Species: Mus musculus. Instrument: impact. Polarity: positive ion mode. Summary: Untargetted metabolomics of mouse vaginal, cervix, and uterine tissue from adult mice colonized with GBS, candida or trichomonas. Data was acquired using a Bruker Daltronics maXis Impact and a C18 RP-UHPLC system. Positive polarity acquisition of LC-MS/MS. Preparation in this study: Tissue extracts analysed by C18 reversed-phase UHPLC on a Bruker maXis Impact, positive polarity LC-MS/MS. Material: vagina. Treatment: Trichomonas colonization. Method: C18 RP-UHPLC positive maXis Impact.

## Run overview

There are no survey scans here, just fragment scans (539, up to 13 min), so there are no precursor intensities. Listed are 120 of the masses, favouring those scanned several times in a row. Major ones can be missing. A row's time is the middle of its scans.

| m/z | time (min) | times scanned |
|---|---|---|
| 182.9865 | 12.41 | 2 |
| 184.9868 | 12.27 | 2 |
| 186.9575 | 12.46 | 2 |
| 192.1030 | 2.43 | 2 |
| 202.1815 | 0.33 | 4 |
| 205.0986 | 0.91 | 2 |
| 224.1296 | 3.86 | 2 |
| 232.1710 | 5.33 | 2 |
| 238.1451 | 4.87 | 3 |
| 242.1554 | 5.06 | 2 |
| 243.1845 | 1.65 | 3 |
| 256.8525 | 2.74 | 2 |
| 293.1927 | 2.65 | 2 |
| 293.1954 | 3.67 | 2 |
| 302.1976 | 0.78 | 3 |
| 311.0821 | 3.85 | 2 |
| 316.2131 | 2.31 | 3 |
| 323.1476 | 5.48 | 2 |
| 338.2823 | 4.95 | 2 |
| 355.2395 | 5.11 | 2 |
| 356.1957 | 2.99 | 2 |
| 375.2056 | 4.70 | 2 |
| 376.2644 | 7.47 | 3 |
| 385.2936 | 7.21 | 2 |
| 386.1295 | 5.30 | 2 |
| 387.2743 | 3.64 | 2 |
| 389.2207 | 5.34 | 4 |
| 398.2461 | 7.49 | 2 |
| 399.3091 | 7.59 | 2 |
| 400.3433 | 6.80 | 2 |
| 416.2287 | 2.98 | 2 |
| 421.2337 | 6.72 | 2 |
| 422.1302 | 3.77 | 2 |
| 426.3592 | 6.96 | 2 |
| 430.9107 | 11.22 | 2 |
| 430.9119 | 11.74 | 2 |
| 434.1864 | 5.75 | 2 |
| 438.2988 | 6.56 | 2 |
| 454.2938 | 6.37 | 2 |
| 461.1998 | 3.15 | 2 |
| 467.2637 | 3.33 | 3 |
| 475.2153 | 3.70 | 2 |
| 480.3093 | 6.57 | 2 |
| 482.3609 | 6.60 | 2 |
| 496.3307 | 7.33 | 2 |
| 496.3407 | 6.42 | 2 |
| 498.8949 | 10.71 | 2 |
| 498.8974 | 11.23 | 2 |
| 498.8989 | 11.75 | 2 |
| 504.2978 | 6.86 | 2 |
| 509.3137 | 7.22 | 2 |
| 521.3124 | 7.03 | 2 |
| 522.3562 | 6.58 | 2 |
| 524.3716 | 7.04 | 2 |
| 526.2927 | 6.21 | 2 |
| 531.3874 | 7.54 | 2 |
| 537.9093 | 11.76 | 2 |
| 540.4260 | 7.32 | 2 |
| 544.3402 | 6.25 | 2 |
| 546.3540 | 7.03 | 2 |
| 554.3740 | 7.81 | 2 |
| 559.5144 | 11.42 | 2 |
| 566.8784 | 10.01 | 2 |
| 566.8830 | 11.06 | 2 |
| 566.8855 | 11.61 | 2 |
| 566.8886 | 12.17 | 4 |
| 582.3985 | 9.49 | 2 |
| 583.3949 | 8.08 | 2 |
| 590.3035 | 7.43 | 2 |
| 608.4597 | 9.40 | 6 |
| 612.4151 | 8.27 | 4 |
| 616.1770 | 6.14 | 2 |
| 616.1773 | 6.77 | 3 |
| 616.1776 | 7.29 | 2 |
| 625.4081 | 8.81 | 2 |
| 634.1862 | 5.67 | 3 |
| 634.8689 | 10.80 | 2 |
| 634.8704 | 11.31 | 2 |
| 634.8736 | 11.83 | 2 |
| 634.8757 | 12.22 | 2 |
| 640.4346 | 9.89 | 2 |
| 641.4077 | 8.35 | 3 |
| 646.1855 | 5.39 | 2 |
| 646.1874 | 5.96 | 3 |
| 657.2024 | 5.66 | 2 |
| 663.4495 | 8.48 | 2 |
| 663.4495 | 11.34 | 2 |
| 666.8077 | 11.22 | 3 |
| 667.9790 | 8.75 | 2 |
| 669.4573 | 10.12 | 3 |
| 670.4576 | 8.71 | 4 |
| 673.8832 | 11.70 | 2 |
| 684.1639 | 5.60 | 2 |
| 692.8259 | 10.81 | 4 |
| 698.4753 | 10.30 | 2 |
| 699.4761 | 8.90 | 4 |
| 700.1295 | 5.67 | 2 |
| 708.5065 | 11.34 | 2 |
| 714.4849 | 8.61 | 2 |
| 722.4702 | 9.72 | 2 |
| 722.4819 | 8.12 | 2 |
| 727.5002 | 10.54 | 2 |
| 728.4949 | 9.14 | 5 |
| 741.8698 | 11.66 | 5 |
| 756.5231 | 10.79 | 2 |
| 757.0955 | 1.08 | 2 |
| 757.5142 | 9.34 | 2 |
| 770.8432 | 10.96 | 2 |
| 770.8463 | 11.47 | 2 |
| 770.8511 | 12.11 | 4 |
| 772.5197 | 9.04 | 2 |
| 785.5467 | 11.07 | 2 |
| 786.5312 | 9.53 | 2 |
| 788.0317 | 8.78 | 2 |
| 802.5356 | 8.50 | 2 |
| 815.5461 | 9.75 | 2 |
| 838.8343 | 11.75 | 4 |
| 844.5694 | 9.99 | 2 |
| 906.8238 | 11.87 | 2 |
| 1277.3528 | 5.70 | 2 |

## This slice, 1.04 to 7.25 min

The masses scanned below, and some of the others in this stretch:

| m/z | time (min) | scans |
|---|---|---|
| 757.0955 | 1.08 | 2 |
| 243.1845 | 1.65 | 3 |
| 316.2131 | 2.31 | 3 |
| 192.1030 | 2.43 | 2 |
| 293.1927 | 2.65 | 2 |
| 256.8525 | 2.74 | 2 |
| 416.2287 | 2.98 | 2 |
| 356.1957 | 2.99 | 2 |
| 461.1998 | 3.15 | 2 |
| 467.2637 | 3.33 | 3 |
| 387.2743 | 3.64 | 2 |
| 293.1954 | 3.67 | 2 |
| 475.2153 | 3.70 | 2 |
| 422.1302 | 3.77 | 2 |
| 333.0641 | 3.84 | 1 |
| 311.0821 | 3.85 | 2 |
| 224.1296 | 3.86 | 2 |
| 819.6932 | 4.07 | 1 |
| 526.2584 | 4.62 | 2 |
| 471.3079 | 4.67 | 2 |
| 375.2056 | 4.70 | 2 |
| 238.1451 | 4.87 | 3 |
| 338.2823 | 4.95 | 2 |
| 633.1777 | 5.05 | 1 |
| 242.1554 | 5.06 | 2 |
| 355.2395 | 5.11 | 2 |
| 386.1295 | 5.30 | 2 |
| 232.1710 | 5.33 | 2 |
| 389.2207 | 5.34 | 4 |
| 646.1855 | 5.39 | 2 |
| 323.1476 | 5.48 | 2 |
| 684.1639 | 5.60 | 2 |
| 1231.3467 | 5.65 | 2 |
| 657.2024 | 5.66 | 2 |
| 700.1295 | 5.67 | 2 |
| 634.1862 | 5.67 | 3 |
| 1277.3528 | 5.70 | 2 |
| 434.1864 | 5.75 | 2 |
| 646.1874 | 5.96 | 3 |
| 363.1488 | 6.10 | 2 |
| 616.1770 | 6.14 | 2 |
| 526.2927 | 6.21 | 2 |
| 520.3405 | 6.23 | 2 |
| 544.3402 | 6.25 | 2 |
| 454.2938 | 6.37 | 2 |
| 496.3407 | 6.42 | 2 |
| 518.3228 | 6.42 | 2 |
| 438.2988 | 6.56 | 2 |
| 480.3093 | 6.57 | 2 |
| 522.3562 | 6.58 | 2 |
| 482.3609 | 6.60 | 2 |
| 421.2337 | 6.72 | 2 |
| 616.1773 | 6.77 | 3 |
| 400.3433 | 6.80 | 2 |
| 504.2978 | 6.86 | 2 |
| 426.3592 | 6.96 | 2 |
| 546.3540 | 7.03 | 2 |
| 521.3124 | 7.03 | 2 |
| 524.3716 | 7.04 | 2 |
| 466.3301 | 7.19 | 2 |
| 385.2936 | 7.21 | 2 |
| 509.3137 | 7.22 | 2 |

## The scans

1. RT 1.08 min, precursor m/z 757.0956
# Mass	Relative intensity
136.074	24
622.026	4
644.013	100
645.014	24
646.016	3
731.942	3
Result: Candidate ion formulas, none certain: C33H25O21+, score 0.15. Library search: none.

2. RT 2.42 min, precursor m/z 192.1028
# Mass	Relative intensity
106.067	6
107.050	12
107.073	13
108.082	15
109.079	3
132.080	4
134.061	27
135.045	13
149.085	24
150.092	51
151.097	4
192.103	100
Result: Composition C11H14NO2+; not identified further. Estimated probability 1.00. Likely class: Pyridines and derivatives.
Fragment ions: 106.067 C7H8N+; 107.050 C7H7O+; 108.082 C7H10N+; 134.061 C8H8NO+; 135.045 C8H7O2+; 150.092 C9H12NO+; 192.103 precursor

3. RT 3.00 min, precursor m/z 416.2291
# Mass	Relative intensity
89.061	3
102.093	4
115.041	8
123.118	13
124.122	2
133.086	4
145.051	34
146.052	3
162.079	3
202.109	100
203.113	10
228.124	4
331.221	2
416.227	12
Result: Ion C20H34NO8+, likely [M+H]+ of C20H33NO8; structure open. Estimated probability 0.91.
Candidates for C20H33NO8 [M+H]+, with the chance of each: COC(=O)CCC(=O)OC1CC(C)(C)N(CCOC(=O)CCC(=O)O)C(C)(C)C1 (in silico), p=21%; not listed, p=79%
Fragment ions: 102.093 C5H12NO+; 115.041 C5H7O3+; 123.118 C9H15+; 133.086 C6H13O3+; 145.051 C6H9O4+; 202.109 C9H16NO4+; 228.124 C11H18NO4+; 416.227 precursor

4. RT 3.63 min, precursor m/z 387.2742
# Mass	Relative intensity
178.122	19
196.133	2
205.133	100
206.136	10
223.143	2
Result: Composition C20H36N4NaO2+; not identified further. Estimated probability 0.98.
Fragment ions: 178.122 C9H17NNaO+; 205.133 C10H18N2NaO+

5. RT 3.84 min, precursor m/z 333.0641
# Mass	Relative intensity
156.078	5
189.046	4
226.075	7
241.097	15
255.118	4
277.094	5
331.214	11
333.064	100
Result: [M+Na]+ of C12H14N4O4S; a weak lead is Sulfadimethoxine, COc1cc(NS(=O)(=O)c2ccc(N)cc2)nc(OC)n1 or something close to it. Estimated probability 0.69. Likely class: Benzene and substituted derivatives. This scan alone may not settle the call.
Candidates for C12H14N4O4S [M+Na]+, with the chance of each: Sulfadimethoxine, COc1cc(NS(=O)(=O)c2ccc(N)cc2)nc(OC)n1, p=29%; sulphamoprine, COc1cc(OC)nc(NS(=O)(=O)c2ccc(N)cc2)n1, p=3%; not listed, p=68%
Fragment ions: 156.078 C6H10N3O2+; 333.064 precursor

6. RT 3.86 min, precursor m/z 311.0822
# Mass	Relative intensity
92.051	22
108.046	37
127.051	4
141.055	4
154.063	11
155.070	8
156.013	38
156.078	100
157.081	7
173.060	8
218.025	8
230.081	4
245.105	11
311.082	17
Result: Elutes with scan 5, and together they fit one molecule, C12H14N4O4S, as [M+Na]+ there and [M+H]+ here. So this ion is probably C12H15N4O4S+.
Fragment ions: 92.051 C6H6N+; 108.046 C6H6NO+; 154.063 C6H8N3O2+; 156.013 C6H6NO2S+; 156.078 C6H10N3O2+; 218.025 C6H8N3O4S+; 245.105 C12H13N4O2+; 311.082 precursor

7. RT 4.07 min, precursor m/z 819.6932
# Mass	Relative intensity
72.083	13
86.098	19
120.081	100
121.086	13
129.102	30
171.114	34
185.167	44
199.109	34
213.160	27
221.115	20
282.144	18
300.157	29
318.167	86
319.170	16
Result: By mass alone: 86.098 C5H12N+. Possible markers: 86.098 (leucine or isoleucine immonium). No formula scored well. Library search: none.

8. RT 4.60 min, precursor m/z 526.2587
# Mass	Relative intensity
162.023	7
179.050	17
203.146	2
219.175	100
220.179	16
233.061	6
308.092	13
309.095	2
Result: Ion C25H40N3O7S+, likely [M+H]+ of C25H39N3O7S; structure open. Estimated probability 0.95. Likely class: Carboxylic acids and derivatives.
Fragment ions: 162.023 C5H8NO3S+; 219.175 C15H23O+

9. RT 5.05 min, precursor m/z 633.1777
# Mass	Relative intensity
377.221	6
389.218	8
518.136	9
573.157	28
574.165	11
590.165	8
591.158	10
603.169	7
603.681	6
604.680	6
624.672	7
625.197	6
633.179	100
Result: Best ion formula, uncertain: C28H34NaO15+. This scan alone may not settle the call.

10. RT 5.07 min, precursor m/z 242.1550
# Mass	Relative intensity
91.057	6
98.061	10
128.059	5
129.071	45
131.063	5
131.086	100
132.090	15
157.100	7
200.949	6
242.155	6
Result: Composition C16H20NO+; not identified further. Estimated probability 1.00.
Fragment ions: 98.061 C5H8NO+; 129.071 C10H9+; 131.086 C10H11+; 242.155 precursor

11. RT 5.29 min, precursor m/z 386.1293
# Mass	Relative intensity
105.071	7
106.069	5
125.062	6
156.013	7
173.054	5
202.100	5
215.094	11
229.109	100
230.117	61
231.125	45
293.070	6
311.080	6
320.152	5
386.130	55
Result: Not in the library, but it fragments like Sulfapyrazole (Cc1cc(NS(=O)(=O)c2ccc(N)cc2)n(-c2ccccc2)n1) offset by +57.0215 = +C2H3NO. Likely C18H19N5O3S, observed as [M+H]+. The link is tentative.
Fragment ions: 106.069 C4H12NS+; 156.013 C6H6NO2S+; 202.100 C11H12N3O+; 215.094 C11H11N4O+; 229.109 C12H13N4O+; 231.125 C12H15N4O+; 386.130 precursor

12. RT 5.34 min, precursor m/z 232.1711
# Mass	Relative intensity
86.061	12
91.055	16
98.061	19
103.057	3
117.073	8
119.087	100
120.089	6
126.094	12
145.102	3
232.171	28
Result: Ion C15H22NO+, likely [M+H]+ of C15H21NO; structure open. Estimated probability 0.95.
Fragment ions: 86.061 C4H8NO+; 91.055 C7H7+; 98.061 C5H8NO+; 119.087 C9H11+; 232.171 precursor

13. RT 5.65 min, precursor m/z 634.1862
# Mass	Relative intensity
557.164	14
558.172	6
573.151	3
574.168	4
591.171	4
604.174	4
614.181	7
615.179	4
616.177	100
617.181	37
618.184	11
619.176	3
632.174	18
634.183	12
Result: Best formula C37H21F2N7O2 as [M+H]+; not identified further.
Fragment ions: 604.174 C36H20F2N7O+; 614.181 C37H21FN7O2+; 616.177 C37H20F2N7O+; 634.183 precursor

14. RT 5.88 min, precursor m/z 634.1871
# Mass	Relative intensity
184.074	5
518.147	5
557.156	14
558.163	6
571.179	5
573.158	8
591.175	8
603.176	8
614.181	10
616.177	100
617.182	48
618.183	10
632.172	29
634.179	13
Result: The ion is best explained as C33H25FN7O6+.
Fragment ions: 557.156 C31H21N6O5+; 614.181 C33H24N7O6+; 616.177 C33H23FN7O5+

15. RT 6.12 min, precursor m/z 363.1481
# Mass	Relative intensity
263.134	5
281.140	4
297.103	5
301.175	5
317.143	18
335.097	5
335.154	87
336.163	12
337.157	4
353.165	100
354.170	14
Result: Neutral losses: CO to 335.154, CH2O2 to 317.143. No formula scored well. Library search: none.

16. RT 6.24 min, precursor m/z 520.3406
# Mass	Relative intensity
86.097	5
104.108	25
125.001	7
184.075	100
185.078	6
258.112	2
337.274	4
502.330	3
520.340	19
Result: Lipid: LPC 18:2 (C26H50NO7P, [M+H]+). Double-bond position and branching are not determined.
Fragment ions: 86.097 C5H12N+; 104.108 C5H14NO+; 125.001 C2H6O4P+; 184.075 C5H15NO4P+; 520.340 precursor

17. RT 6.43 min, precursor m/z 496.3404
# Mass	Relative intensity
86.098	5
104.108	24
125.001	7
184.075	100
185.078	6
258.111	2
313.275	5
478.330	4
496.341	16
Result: Lipid: LPC 16:0 (C24H50NO7P, [M+H]+).
Fragment ions: 86.098 C5H12N+; 104.108 C5H14NO+; 125.001 C2H6O4P+; 184.075 C5H15NO4P+; 313.275 C19H37O3+; 496.341 precursor

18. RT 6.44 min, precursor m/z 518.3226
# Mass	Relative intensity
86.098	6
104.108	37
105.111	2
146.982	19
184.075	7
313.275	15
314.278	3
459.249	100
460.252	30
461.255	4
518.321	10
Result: Elutes with scan 17, and together they fit one molecule, C24H50NO7P, as [M+H]+ there and [M+Na]+ here. [M+Na]+ of LPC 16:0, C24H50NO7P. Estimated probability 0.96.
Fragment ions: 86.098 C5H12N+; 104.108 C5H14NO+; 146.982 C2H5NaO4P+; 313.275 C19H37O3+; 459.249 C21H41NaO7P+; 518.321 precursor

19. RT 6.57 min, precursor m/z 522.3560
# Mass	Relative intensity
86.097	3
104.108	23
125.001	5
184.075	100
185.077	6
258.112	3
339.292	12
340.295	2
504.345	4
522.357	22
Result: Lipid: LPC 18:1 (C26H52NO7P, [M+H]+). Double-bond position and branching are not determined.
Fragment ions: 104.108 C5H14NO+; 125.001 C2H6O4P+; 184.075 C5H15NO4P+; 339.292 C21H39O3+; 522.357 precursor

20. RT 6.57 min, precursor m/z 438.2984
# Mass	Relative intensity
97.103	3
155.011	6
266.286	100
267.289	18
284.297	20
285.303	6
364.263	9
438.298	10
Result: C21H44NO6P, [M+H]+: LPE O-16:1 or an isomer (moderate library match).
Fragment ions: 97.103 C7H13+; 155.011 C3H8O5P+; 266.286 C18H36N+; 284.297 C18H38NO+; 438.298 precursor

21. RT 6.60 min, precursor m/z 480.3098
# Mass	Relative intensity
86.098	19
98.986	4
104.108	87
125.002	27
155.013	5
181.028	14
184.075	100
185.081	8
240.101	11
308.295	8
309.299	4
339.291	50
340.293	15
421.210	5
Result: Composition C23H47NO7P+; not identified further. Estimated probability 1.00. Likely class: Glycerophospholipids.
Fragment ions: 86.098 C5H12N+; 98.986 H4O4P+; 104.108 C5H14NO+; 125.002 C2H6O4P+; 181.028 C5H10O5P+; 184.075 C5H15NO4P+; 185.081 C9H13O4+; 240.101 C8H19NO5P+; 308.295 C20H38NO+; 339.291 C21H39O3+

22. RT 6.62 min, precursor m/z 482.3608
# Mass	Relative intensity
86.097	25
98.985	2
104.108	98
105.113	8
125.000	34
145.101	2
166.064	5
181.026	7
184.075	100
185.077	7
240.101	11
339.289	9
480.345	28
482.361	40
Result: Level 3: C24H52NO6P | [M+H]+ | LPC O-16:0 or isomer.
Fragment ions: 86.097 C5H12N+; 98.985 H4O4P+; 104.108 C5H14NO+; 125.000 C2H6O4P+; 166.064 C5H13NO3P+; 184.075 C5H15NO4P+; 482.361 precursor

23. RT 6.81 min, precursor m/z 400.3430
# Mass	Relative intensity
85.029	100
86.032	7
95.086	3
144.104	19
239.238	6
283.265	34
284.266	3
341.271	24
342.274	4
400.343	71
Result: acylcarnitine; CAR 16:0; C23H45NO4; [M+H]+. The spectrum gives chain length, not branching or attachment site.
Fragment ions: 85.029 C4H5O2+; 144.104 C7H14NO2+; 239.238 C16H31O+; 283.265 C18H35O2+; 341.271 C20H37O4+; 400.343 precursor

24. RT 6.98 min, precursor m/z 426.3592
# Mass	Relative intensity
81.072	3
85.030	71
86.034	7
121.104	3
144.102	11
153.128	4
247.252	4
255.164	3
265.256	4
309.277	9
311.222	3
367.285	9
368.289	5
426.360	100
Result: Level 3: CAR 18:1 | C25H47NO4 | [M+H]+.
Fragment ions: 85.030 C4H5O2+; 121.104 C9H13+; 144.102 C7H14NO2+; 153.128 C10H17O+; 265.256 C18H33O+; 311.222 C18H31O4+; 367.285 C22H39O4+; 426.360 precursor

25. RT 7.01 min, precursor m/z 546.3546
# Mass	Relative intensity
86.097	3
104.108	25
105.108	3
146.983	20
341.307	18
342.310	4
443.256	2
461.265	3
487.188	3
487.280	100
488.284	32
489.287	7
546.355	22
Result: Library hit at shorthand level: LPC 18:0 | C26H54NO7P | [M+Na]+. The spectrum gives chain length, not branching or attachment site.
Fragment ions: 86.097 C5H12N+; 104.108 C5H14NO+; 146.983 C2H5NaO4P+; 341.307 C21H41O3+; 487.280 C23H45NaO7P+; 546.355 precursor

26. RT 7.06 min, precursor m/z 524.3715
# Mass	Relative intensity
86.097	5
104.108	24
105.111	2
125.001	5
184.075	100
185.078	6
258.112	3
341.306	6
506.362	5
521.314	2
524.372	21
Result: Elutes with scan 25, and the two masses fit one molecule, C26H54NO7P, as [M+Na]+ there and [M+H]+ here. LPC 18:0, C26H54NO7P, [M+H]+; lysophosphatidylcholine by its class-specific fragments. Branching and the place of the chain on the backbone are not determined.
Fragment ions: 86.097 C5H12N+; 104.108 C5H14NO+; 125.001 C2H6O4P+; 184.075 C5H15NO4P+; 341.306 C21H41O3+; 506.362 C26H53NO6P+; 524.372 precursor

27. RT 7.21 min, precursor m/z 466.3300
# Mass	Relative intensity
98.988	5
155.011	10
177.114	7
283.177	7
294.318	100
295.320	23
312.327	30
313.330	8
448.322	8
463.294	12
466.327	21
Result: Ion C23H49NO6P+, likely [M+H]+ of C23H48NO6P; structure open. Estimated probability 0.97. Likely class: Glycerophospholipids.
Candidates for C23H48NO6P [M+H]+, with the chance of each: CCCCCCCCC=CCCCCCCCCNCCOP(=O)(O)OCC(O)CO (in silico), p=9%; not listed, p=91%
Fragment ions: 155.011 C3H8O5P+; 294.318 C20H40N+; 312.327 C20H42NO+; 448.322 C23H47NO5P+

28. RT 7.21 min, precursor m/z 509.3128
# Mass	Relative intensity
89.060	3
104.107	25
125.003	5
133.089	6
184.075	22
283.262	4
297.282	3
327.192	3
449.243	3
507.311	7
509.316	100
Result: By mass alone: 104.107 C5H14NO+, 89.060 C4H9O2+. Possible markers: 104.107 (choline). No formula scored well. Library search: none.

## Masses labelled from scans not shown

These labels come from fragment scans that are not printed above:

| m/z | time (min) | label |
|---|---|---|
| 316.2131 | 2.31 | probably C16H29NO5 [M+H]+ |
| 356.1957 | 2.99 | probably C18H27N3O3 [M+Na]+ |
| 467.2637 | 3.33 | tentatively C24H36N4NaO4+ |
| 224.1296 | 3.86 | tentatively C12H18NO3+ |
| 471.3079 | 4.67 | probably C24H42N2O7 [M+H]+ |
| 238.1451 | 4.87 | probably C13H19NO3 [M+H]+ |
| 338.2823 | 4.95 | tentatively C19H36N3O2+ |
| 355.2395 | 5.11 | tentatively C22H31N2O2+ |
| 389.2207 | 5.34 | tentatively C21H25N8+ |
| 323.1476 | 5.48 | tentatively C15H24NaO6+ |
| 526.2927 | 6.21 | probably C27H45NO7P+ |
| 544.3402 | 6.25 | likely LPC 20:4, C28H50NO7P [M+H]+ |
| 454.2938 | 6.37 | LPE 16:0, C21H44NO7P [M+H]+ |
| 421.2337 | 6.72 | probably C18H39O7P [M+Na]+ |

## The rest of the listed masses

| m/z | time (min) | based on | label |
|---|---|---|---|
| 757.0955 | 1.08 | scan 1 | not assigned |
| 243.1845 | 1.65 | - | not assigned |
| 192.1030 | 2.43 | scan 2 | C11H14NO2+ |
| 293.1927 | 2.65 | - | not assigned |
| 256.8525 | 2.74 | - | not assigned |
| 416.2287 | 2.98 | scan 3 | probably C20H33NO8 [M+H]+ |
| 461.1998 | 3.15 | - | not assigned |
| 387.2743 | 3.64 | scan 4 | C20H36N4NaO2+ |
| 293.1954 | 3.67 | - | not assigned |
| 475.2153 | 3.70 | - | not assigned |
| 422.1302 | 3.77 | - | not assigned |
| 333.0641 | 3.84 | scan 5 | tentatively Sulfadimethoxine or an isomer, C12H14N4O4S [M+Na]+, often an added standard |
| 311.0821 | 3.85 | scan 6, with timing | probably [M+H]+ of the molecule that gives 333.0641 (tentatively Sulfadimethoxine or an isomer), often an added standard |
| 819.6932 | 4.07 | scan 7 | not assigned |
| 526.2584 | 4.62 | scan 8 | probably C25H39N3O7S [M+H]+ |
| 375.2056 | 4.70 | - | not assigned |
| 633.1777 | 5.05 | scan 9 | tentatively C28H34NaO15+ |
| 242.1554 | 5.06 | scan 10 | C16H20NO+ |
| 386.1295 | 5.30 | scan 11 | probably C18H19N5O3S [M+H]+ |
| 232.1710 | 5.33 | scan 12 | probably C15H21NO [M+H]+ |
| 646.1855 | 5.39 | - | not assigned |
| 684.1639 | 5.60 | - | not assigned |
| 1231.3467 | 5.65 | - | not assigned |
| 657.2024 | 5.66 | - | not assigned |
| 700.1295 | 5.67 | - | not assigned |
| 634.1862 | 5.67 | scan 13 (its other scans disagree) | probably C37H21F2N7O2 [M+H]+ |
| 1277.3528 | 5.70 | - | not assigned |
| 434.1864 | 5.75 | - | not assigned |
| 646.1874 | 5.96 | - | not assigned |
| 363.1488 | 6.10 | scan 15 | not assigned |
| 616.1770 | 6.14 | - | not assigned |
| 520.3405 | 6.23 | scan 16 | LPC 18:2, C26H50NO7P [M+H]+ |
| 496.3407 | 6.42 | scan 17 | LPC 16:0, C24H50NO7P [M+H]+ |
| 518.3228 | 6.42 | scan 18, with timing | probably [M+Na]+ of the molecule that gives 496.3407 (LPC 16:0) |
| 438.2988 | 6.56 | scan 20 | tentatively LPE O-16:1 or an isomer, C21H44NO6P [M+H]+ |
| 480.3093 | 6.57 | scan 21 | C23H47NO7P+ |
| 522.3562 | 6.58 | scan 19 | LPC 18:1, C26H52NO7P [M+H]+ |
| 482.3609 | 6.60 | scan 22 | tentatively LPC O-16:0 or an isomer, C24H52NO6P [M+H]+ |
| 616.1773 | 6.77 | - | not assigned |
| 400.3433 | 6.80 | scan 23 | CAR 16:0, C23H45NO4 [M+H]+ |
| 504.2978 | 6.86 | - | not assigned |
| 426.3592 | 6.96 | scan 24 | CAR 18:1, C25H47NO4 [M+H]+ |
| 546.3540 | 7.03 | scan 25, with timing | probably [M+Na]+ of the molecule that gives 524.3716 (LPC 18:0) |
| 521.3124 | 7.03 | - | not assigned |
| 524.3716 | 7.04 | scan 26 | LPC 18:0, C26H54NO7P [M+H]+ |
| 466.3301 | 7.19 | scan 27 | probably C23H48NO6P [M+H]+ |
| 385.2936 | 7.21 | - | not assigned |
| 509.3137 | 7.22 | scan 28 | not assigned |

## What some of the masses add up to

- At 3.84 min, 2 masses probably come from one molecule, tentatively Sulfadimethoxine or an isomer (C12H14N4O4S), often an added standard: 333.0641 [M+Na]+ and 311.0821 [M+H]+.
- At 6.42 min, 2 masses probably come from one molecule, LPC 16:0 (C24H50NO7P): 496.3407 [M+H]+ and 518.3228 [M+Na]+.
- At 7.04 min, 2 masses probably come from one molecule, LPC 18:0 (C26H54NO7P): 524.3716 [M+H]+ and 546.3540 [M+Na]+.